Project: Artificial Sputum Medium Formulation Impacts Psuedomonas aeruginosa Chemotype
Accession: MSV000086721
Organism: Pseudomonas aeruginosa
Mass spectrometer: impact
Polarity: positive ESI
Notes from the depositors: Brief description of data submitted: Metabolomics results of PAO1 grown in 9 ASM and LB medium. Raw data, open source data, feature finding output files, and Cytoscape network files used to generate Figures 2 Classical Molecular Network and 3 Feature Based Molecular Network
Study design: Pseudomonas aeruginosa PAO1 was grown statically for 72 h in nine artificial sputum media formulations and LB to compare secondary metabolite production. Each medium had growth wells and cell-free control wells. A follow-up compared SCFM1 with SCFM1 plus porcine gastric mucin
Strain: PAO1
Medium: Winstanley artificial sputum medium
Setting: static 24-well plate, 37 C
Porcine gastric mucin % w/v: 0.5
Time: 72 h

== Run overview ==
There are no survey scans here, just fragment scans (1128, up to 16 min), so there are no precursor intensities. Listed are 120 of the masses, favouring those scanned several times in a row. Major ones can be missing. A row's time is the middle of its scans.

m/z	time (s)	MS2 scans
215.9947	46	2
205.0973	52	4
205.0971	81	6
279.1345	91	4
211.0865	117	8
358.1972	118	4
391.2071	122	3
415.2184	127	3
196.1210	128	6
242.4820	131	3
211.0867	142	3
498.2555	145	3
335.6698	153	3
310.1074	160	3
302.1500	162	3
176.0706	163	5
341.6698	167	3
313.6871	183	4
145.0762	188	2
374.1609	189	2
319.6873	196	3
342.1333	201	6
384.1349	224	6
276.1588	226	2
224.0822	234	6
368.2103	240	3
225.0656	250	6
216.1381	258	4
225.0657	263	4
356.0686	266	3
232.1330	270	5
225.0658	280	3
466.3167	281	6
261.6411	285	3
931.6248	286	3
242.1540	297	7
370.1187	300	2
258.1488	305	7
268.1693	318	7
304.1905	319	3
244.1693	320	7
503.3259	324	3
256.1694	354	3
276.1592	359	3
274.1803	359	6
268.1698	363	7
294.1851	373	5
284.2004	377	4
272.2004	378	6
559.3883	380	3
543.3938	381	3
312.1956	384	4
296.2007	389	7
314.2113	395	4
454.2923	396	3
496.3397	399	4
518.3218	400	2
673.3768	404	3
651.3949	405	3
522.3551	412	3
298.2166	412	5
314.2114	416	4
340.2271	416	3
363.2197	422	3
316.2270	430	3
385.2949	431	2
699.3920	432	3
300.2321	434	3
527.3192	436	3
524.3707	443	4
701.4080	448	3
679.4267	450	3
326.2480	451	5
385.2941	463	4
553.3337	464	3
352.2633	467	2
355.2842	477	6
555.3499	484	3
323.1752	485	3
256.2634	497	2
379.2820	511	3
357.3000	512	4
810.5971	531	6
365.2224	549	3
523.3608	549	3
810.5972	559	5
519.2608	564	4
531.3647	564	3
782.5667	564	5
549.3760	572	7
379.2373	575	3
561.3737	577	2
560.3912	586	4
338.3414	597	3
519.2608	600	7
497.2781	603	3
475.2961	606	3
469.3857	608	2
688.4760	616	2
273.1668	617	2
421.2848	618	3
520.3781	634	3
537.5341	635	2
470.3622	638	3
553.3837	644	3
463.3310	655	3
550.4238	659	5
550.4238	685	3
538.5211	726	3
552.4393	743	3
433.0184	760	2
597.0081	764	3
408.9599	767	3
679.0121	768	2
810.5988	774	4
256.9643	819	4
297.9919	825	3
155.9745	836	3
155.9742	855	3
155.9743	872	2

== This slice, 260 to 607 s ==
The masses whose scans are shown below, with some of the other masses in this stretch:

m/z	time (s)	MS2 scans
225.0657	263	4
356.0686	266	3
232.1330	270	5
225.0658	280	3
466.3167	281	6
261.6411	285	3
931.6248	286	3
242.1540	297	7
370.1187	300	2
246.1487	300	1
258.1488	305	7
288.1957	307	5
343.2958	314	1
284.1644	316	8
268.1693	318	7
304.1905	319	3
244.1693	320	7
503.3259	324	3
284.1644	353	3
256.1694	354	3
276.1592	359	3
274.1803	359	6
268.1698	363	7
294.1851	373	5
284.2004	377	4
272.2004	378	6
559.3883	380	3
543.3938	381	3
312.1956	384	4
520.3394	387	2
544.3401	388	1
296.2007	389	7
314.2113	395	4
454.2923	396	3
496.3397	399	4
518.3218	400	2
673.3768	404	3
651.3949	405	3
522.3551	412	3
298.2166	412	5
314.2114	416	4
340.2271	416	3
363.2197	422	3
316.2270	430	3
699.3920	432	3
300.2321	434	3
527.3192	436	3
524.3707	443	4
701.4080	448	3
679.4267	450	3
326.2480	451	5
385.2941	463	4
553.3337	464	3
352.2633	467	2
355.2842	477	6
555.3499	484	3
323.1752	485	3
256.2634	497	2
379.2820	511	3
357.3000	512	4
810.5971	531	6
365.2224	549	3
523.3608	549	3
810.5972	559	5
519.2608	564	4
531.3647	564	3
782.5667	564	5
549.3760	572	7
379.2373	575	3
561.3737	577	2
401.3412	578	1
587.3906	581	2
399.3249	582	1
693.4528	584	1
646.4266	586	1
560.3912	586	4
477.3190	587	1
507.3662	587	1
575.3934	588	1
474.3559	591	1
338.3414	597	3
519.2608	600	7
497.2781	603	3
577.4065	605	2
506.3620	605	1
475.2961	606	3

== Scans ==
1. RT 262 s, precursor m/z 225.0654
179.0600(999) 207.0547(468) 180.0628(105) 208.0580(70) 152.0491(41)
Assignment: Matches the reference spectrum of phenazine-1-carboxylic acid. Formula C13H8N2O2, ion [M+H]+, structure O=C(O)c1cccc2nc3ccccc3nc12.

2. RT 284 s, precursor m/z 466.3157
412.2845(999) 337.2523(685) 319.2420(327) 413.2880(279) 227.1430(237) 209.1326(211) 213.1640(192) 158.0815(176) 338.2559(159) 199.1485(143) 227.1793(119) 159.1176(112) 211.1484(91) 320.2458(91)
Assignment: glycocholic acid, C26H43NO6, [M+H]+, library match (level 2). SMILES CC(CCC(=O)NCC(=O)O)C1CCC2C3C(O)CC4CC(O)CCC4(C)C3CC(O)C12C Ambiguous: glycohyocholic acid (CC(CCC(=O)NCC(=O)O)C1CCC2C3C(O)C(O)C4CC(O)CCC4(C)C3CCC12C) fits too. Belongs to Steroids and steroid derivatives.

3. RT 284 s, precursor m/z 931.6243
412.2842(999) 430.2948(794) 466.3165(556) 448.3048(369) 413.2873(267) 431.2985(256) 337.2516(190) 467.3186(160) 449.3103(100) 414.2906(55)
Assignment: Composition C52H87N2O12+; not identified further. Confidence 1.00.

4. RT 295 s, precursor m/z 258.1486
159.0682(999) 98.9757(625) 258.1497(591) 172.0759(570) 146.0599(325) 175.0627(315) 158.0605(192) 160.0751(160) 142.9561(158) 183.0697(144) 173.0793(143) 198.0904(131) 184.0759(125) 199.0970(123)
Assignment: Likely formula C16H19NO2 ([M+H]+, ion C16H20NO2+). Confidence 0.93. Likely class: Quinolines and derivatives.

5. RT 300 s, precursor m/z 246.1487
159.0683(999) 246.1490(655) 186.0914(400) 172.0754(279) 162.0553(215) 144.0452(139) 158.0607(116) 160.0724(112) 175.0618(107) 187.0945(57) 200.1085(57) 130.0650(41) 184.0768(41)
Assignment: Likely formula C15H19NO2 ([M+H]+, ion C15H20NO2+). Confidence 0.99. Likely class: Quinolines and derivatives.
Candidates for C15H19NO2 [M+H]+, with the chance of each: 2-hexyl-1-hydroxyquinolin-4-one, CCCCCCc1cc(=O)c2ccccc2n1O 47%; none of these 53%

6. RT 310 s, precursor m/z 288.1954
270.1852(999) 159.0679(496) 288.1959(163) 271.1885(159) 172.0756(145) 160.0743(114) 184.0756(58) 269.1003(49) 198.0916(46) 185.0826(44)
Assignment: Composition C18H26NO2+; not identified further. Confidence 1.00. Likely class: Quinolines and derivatives.

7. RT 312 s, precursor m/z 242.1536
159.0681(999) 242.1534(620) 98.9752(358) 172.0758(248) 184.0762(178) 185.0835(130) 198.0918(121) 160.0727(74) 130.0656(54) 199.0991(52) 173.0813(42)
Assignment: Composition C16H20NO+; not identified further. Confidence 1.00. Likely class: Quinolines and derivatives.

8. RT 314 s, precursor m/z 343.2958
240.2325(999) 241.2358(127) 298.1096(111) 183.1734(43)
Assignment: Composition C19H39N2O3+; not identified further. Confidence 1.00. Likely class: Carboxylic acids and derivatives.

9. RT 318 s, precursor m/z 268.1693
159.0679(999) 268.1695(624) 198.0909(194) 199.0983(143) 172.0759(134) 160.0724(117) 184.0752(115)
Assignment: Likely formula C18H21NO ([M+H]+, ion C18H22NO+). Confidence 0.94. Likely class: Quinolines and derivatives.

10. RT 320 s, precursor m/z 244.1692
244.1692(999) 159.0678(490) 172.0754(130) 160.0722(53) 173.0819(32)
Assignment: Best structure, with high confidence: HHQ, CCCCCCCc1cc(=O)c2ccccc2[nH]1 (C16H21NO, [M+H]+). Confidence 1.00. Likely class: Quinolines and derivatives.
Candidates for C16H21NO [M+H]+, with the chance of each: HHQ, CCCCCCCc1cc(=O)c2ccccc2[nH]1 100%; none of these 0%

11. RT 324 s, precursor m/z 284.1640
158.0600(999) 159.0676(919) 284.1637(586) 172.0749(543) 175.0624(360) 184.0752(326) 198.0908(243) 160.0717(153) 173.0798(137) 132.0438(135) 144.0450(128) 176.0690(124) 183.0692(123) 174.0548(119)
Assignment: Level 3: related to the [M+H]+ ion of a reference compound, CCCCCC=CCc1c(C)c(O)c2ccccc2[n+]1[O-], with -H2 (-2.0157 Da). Formula C18H21NO2, [M+H]+. Reads as two fewer hydrogens (one more ring or double bond). The scaffold is a hypothesis.

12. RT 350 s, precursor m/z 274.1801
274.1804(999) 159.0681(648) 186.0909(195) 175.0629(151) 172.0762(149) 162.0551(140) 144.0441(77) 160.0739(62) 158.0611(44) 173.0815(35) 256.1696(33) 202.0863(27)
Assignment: Level 3: related to the [M+H]+ ion of a known compound, CCCCCC=CCc1c(C)c(O)c2ccccc2[n+]1[O-], with -C (-12.0000 Da). Formula C17H23NO2, [M+H]+. The link is tentative.

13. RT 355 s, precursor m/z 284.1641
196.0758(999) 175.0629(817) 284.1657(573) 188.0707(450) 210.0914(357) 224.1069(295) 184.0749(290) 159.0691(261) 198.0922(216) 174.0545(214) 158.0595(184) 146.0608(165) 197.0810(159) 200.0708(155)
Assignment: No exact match. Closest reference: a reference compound, CCCCCC=CCc1c(C)c(O)c2ccccc2[n+]1[O-] ([M+H]+ 286.1802), shifted by -2.0157 (-H2). Formula C18H21NO2, [M+H]+. Most simply two fewer hydrogens (one more ring or double bond), position undetermined. The scaffold is a hypothesis.

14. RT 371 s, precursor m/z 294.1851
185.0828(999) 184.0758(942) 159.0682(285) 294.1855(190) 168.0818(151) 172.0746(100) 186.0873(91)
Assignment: Formula C20H23NO ([M+H]+), rings plus double bonds: 10. No structure assigned.

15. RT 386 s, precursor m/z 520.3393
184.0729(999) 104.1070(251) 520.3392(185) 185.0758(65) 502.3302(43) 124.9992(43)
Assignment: Level 3: LPC 18:2 | C26H50NO7P | [M+H]+.

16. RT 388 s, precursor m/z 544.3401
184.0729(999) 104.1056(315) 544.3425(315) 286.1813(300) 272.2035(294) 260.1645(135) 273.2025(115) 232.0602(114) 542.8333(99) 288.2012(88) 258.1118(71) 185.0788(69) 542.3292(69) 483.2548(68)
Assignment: LPC 20:4, C28H50NO7P, [M+H]+; lysophosphatidylcholine by its class-specific fragments.

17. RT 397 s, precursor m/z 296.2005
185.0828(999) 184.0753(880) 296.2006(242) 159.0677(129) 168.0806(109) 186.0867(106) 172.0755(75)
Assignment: Level 4: C20H26NO+.

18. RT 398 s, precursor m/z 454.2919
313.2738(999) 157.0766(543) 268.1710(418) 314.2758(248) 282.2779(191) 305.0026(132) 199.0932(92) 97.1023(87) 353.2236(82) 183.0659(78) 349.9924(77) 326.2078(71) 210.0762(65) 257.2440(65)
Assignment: Lipid: LPE 16:0 (C21H44NO7P, [M+H]+).

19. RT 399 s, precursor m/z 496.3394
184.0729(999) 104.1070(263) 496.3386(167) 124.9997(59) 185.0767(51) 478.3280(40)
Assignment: LPC 16:0, C24H50NO7P, [M+H]+; lysophosphatidylcholine by its class-specific fragments. The spectrum gives chain length, not branching or attachment site.

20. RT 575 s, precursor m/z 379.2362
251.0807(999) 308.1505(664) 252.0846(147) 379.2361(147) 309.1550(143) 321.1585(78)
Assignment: [M+H]+ of C24H30N2O2; best candidate, uncertain: 1,4-bis(pentylamino)anthracene-9,10-dione, CCCCCNc1ccc(NCCCCC)c2c1C(=O)c1ccccc1C2=O. Confidence 0.51. Likely class: Anthracenes.
Candidates for C24H30N2O2 [M+H]+, with the chance of each: 1,4-bis(pentylamino)anthracene-9,10-dione, CCCCCNc1ccc(NCCCCC)c2c1C(=O)c1ccccc1C2=O 51%; 1,4-bis(3-methylbutylamino)anthracene-9,10-dione, CC(C)CCNc1ccc(NCCC(C)C)c2c1C(=O)c1ccccc1C2=O 10%; none of these 39%

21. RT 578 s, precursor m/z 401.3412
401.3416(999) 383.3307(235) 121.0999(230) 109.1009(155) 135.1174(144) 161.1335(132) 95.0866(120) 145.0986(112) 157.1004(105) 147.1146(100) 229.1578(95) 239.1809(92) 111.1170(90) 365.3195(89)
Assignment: Neutral losses: H2O to 383.3307, 2 H2O to 365.3195. Composition C27H45O2+; not identified further.

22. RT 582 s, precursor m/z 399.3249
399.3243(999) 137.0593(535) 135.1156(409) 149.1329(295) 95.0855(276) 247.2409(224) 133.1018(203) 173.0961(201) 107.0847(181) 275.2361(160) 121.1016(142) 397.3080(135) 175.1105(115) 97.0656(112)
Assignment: Best ion formula, uncertain: C27H43O2+. Confidence 0.84.
Candidates, with the chance of each: Calcitriol, C=C1C(=CC=C2CCCC3(C)C2CCC3C(C)CCCC(C)(C)O)CC(O)CC1O as [M+H-H2O]+ 27%; Secalciferol, C=C1CCC(O)CC1=CC=C1CCCC2(C)C1CCC2C(C)CCC(O)C(C)(C)O as [M+H-H2O]+ 12%; CC(C)CCCC(C)C1CCC2C3CCC45OC4C(=O)C=CC5(C)C3CCC12C as [M+H]+ 8%; CC(CCCC(C)(C)O)C1CCC2C3CC=C4CC(=O)C=CC4(C)C3CCC12C as [M+H]+ 6%; Tacalcitol, C=C1C(=CC=C2CCCC3(C)C2CCC3C(C)CCC(O)C(C)C)CC(O)CC1O as [M+H-H2O]+ 4%; none of these 43%

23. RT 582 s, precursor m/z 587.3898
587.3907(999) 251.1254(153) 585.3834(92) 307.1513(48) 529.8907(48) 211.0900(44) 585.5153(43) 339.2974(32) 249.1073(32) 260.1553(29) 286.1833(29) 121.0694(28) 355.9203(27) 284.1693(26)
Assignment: Best ion formula, uncertain: C33H56NaO7+. This scan alone may not settle the call.

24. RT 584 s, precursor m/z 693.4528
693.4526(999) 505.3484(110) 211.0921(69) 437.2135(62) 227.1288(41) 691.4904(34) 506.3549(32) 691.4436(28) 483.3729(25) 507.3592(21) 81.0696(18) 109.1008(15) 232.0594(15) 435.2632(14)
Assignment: Composition C37H66NaO10+; not identified further. This scan alone may not settle the call.

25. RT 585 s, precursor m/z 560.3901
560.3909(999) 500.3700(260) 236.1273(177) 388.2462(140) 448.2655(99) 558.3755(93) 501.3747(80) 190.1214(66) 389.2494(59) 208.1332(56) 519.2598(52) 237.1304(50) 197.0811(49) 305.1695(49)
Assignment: Neutral losses: C2H4O2 to 500.3700. Likely formula C31H55NO6 ([M+Na]+, ion C31H55NNaO6+). Confidence 0.82.

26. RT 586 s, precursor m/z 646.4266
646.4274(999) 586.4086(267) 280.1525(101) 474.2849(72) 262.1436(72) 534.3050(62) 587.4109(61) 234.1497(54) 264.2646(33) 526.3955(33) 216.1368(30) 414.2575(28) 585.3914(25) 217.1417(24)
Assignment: Best ion formula, uncertain: C35H61NNaO8+. Confidence 0.69.

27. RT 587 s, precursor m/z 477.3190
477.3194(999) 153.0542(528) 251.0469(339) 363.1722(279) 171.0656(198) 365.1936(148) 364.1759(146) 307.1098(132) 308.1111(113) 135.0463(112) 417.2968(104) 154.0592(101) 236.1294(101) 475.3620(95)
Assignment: Neutral losses: C2H4O2 to 417.2968. Best ion formula, uncertain: C26H46NaO6+. This scan alone may not settle the call.

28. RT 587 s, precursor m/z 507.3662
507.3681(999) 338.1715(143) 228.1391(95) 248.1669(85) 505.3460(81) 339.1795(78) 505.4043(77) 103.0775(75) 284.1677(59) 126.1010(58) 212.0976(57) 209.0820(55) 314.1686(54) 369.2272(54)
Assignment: Best ion formula, uncertain: C28H52NaO6+. This scan alone may not settle the call.

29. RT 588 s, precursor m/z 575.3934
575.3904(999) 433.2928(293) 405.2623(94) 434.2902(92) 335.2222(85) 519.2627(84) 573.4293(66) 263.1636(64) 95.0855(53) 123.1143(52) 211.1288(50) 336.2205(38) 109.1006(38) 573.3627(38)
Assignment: Best ion formula, uncertain: C34H55O7+. Confidence 0.56.

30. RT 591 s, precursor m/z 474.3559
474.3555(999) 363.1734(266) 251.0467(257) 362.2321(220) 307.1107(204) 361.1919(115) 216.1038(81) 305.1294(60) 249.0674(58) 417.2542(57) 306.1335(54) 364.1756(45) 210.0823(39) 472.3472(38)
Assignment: Best ion formula, uncertain: C29H48NO4+. This scan alone may not settle the call.

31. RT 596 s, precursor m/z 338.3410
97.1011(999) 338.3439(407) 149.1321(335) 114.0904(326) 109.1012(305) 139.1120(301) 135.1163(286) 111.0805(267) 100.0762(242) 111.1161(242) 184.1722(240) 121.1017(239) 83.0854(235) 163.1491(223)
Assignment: Likely formula C22H43NO ([M+H]+, ion C22H44NO+). Confidence 0.96. Likely class: Fatty Acyls.

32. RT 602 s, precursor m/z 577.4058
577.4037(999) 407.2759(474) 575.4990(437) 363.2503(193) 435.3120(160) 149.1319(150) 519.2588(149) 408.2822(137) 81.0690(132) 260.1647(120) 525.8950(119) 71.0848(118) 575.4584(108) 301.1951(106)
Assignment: By mass alone: 149.1319 C11H17+, 81.0690 C6H9+, 71.0848 C5H11+.

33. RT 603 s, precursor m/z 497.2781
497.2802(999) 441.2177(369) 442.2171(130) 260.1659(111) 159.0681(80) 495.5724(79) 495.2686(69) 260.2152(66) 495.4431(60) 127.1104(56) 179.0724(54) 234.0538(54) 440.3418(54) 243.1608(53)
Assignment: [M+H]+ of C24H40N4O5S; best candidate, uncertain: Cc1c(C)c(S(=O)(=O)NC(N)=NCCCC(N)C(=O)OC(C)(C)C)c(C)c2c1OC(C)(C)CC2. This scan alone may not settle the call. Confidence 0.51.
Candidates for C24H40N4O5S [M+H]+, with the chance of each: Cc1c(C)c(S(=O)(=O)NC(N)=NCCCC(N)C(=O)OC(C)(C)C)c(C)c2c1OC(C)(C)CC2 51%; Cc1c(C)c(S(=O)(=O)NC(N)=NCCCCNC(=O)OC(C)(C)C)c(C)c2c1OC(C)(C)CC2 4%; none of these 45%

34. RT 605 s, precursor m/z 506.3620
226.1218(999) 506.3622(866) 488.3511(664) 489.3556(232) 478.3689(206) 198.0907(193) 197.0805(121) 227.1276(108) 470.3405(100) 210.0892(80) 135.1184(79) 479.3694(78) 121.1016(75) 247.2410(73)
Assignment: Neutral losses: H2O to 488.3511, CO to 478.3689. By mass alone: 121.1016 C9H13+. Tentative formulas, best first: C26H53NO6P+, score 0.43.

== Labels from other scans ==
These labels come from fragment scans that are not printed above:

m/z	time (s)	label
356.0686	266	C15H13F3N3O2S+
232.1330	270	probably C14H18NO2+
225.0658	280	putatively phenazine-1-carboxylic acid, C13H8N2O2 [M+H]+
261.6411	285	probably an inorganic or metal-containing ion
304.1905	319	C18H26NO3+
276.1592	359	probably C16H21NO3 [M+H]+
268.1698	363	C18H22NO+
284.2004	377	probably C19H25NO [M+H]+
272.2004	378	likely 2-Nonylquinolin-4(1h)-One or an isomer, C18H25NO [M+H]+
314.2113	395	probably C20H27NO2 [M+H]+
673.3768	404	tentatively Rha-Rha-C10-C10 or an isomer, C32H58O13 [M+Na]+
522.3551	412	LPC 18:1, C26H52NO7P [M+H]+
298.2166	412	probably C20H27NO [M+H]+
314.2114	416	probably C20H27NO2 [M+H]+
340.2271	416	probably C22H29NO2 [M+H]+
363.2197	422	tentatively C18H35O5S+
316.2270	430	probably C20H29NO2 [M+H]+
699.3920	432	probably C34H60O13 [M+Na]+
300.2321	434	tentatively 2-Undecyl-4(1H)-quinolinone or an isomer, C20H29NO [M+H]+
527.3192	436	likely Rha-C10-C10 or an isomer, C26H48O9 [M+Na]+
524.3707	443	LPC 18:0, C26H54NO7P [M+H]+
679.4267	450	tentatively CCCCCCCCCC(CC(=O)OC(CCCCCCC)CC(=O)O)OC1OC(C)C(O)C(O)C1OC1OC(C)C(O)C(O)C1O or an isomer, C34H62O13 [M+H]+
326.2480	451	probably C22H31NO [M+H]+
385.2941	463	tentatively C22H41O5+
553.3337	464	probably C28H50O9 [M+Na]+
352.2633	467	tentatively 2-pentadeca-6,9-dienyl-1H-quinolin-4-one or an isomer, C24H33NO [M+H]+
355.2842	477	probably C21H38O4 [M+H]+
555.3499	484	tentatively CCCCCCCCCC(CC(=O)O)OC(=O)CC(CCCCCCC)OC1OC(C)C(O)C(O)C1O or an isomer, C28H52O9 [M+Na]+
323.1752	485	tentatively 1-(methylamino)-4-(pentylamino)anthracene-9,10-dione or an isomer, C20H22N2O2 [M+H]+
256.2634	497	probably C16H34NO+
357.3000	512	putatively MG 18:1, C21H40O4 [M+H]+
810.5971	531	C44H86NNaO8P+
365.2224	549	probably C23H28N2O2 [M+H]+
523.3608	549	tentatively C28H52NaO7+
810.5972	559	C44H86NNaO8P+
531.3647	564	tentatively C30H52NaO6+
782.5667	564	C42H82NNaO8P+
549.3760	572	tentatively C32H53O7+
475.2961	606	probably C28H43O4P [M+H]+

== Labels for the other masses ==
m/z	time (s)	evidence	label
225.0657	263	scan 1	putatively phenazine-1-carboxylic acid, C13H8N2O2 [M+H]+
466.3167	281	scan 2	putatively glycocholic acid or an isomer, C26H43NO6 [M+H]+
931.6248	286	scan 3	C52H87N2O12+
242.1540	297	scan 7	C16H20NO+
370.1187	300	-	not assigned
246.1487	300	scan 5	probably C15H19NO2 [M+H]+
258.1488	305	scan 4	probably C16H19NO2 [M+H]+
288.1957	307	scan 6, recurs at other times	C18H26NO2+ (perhaps background, or a peak's tail)
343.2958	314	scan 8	C19H39N2O3+
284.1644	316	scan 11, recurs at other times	probably C18H21NO2 [M+H]+ (perhaps background, or a peak's tail)
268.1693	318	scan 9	probably C18H21NO [M+H]+
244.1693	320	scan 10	HHQ, C16H21NO [M+H]+
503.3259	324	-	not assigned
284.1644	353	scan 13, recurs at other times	probably C18H21NO2 [M+H]+ (perhaps background, or a peak's tail)
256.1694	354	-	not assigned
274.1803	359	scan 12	probably C17H23NO2 [M+H]+
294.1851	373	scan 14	probably C20H23NO [M+H]+
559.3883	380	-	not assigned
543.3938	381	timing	probably [2M+H]+ of the molecule that gives 272.2004 (likely 2-Nonylquinolin-4(1h)-One or an isomer)
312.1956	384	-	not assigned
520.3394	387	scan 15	LPC 18:2, C26H50NO7P [M+H]+
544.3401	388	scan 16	LPC 20:4, C28H50NO7P [M+H]+
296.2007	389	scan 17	C20H26NO+
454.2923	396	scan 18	LPE 16:0, C21H44NO7P [M+H]+
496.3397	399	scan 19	LPC 16:0, C24H50NO7P [M+H]+
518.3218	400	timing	probably [M+Na]+ of the molecule that gives 496.3397 (LPC 16:0)
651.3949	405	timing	probably [M+H]+ of the molecule that gives 673.3768 (tentatively Rha-Rha-C10-C10 or an isomer)
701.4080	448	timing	probably [M+Na]+ of the molecule that gives 679.4267 (C34H62O13)
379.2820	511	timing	probably [M+Na]+ of the molecule that gives 357.3000 (putatively MG 18:1)
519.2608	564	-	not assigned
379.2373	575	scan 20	tentatively 1,4-bis(pentylamino)anthracene-9,10-dione, C24H30N2O2 [M+H]+, usually a lab contaminant
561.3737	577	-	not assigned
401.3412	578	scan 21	probably C27H45O2+
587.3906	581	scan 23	tentatively C33H56NaO7+
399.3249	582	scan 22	tentatively C27H43O2+
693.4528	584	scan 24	probably C37H66NaO10+
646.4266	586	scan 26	tentatively C35H61NNaO8+
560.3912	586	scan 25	probably C31H55NO6 [M+Na]+
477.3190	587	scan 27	tentatively C26H46NaO6+
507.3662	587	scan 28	tentatively C28H52NaO6+
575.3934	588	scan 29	tentatively C34H55O7+
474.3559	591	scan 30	tentatively C29H48NO4+
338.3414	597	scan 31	probably C22H43NO [M+H]+
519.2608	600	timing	probably [M+Na]+ of the molecule that gives 497.2781 (C24H40N4O5S)
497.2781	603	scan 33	tentatively Cc1c(C)c(S(=O)(=O)NC(N)=NCCCC(N)C(=O)OC(C)(C)C)c(C)c2c1OC(C)(C)CC2, C24H40N4O5S [M+H]+
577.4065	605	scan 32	not assigned
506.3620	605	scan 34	not assigned

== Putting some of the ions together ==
- At 378 s, 2 masses probably come from one molecule, likely 2-Nonylquinolin-4(1h)-One or an isomer (C18H25NO): 272.2004 [M+H]+ and 543.3938 [2M+H]+.
- At 399 s, 2 masses probably come from one molecule, LPC 16:0 (C24H50NO7P): 496.3397 [M+H]+ and 518.3218 [M+Na]+.
- At 404 s, 2 masses probably come from one molecule, tentatively Rha-Rha-C10-C10 or an isomer (C32H58O13): 673.3768 [M+Na]+ and 651.3949 [M+H]+.
- At 450 s, 2 masses probably come from one molecule, tentatively CCCCCCCCCC(CC(=O)OC(CCCCCCC)CC(=O)O)OC1OC(C)C(O)C(O)C1OC1OC(C)C(O)C(O)C1O or an isomer (C34H62O13): 679.4267 [M+H]+ and 701.4080 [M+Na]+.
- At 512 s, 2 masses probably come from one molecule, putatively MG 18:1 (C21H40O4): 357.3000 [M+H]+ and 379.2820 [M+Na]+.
- At 603 s, 2 masses probably come from one molecule, tentatively Cc1c(C)c(S(=O)(=O)NC(N)=NCCCC(N)C(=O)OC(C)(C)C)c(C)c2c1OC(C)(C)CC2 (C24H40N4O5S): 497.2781 [M+H]+ and 519.2608 [M+Na]+.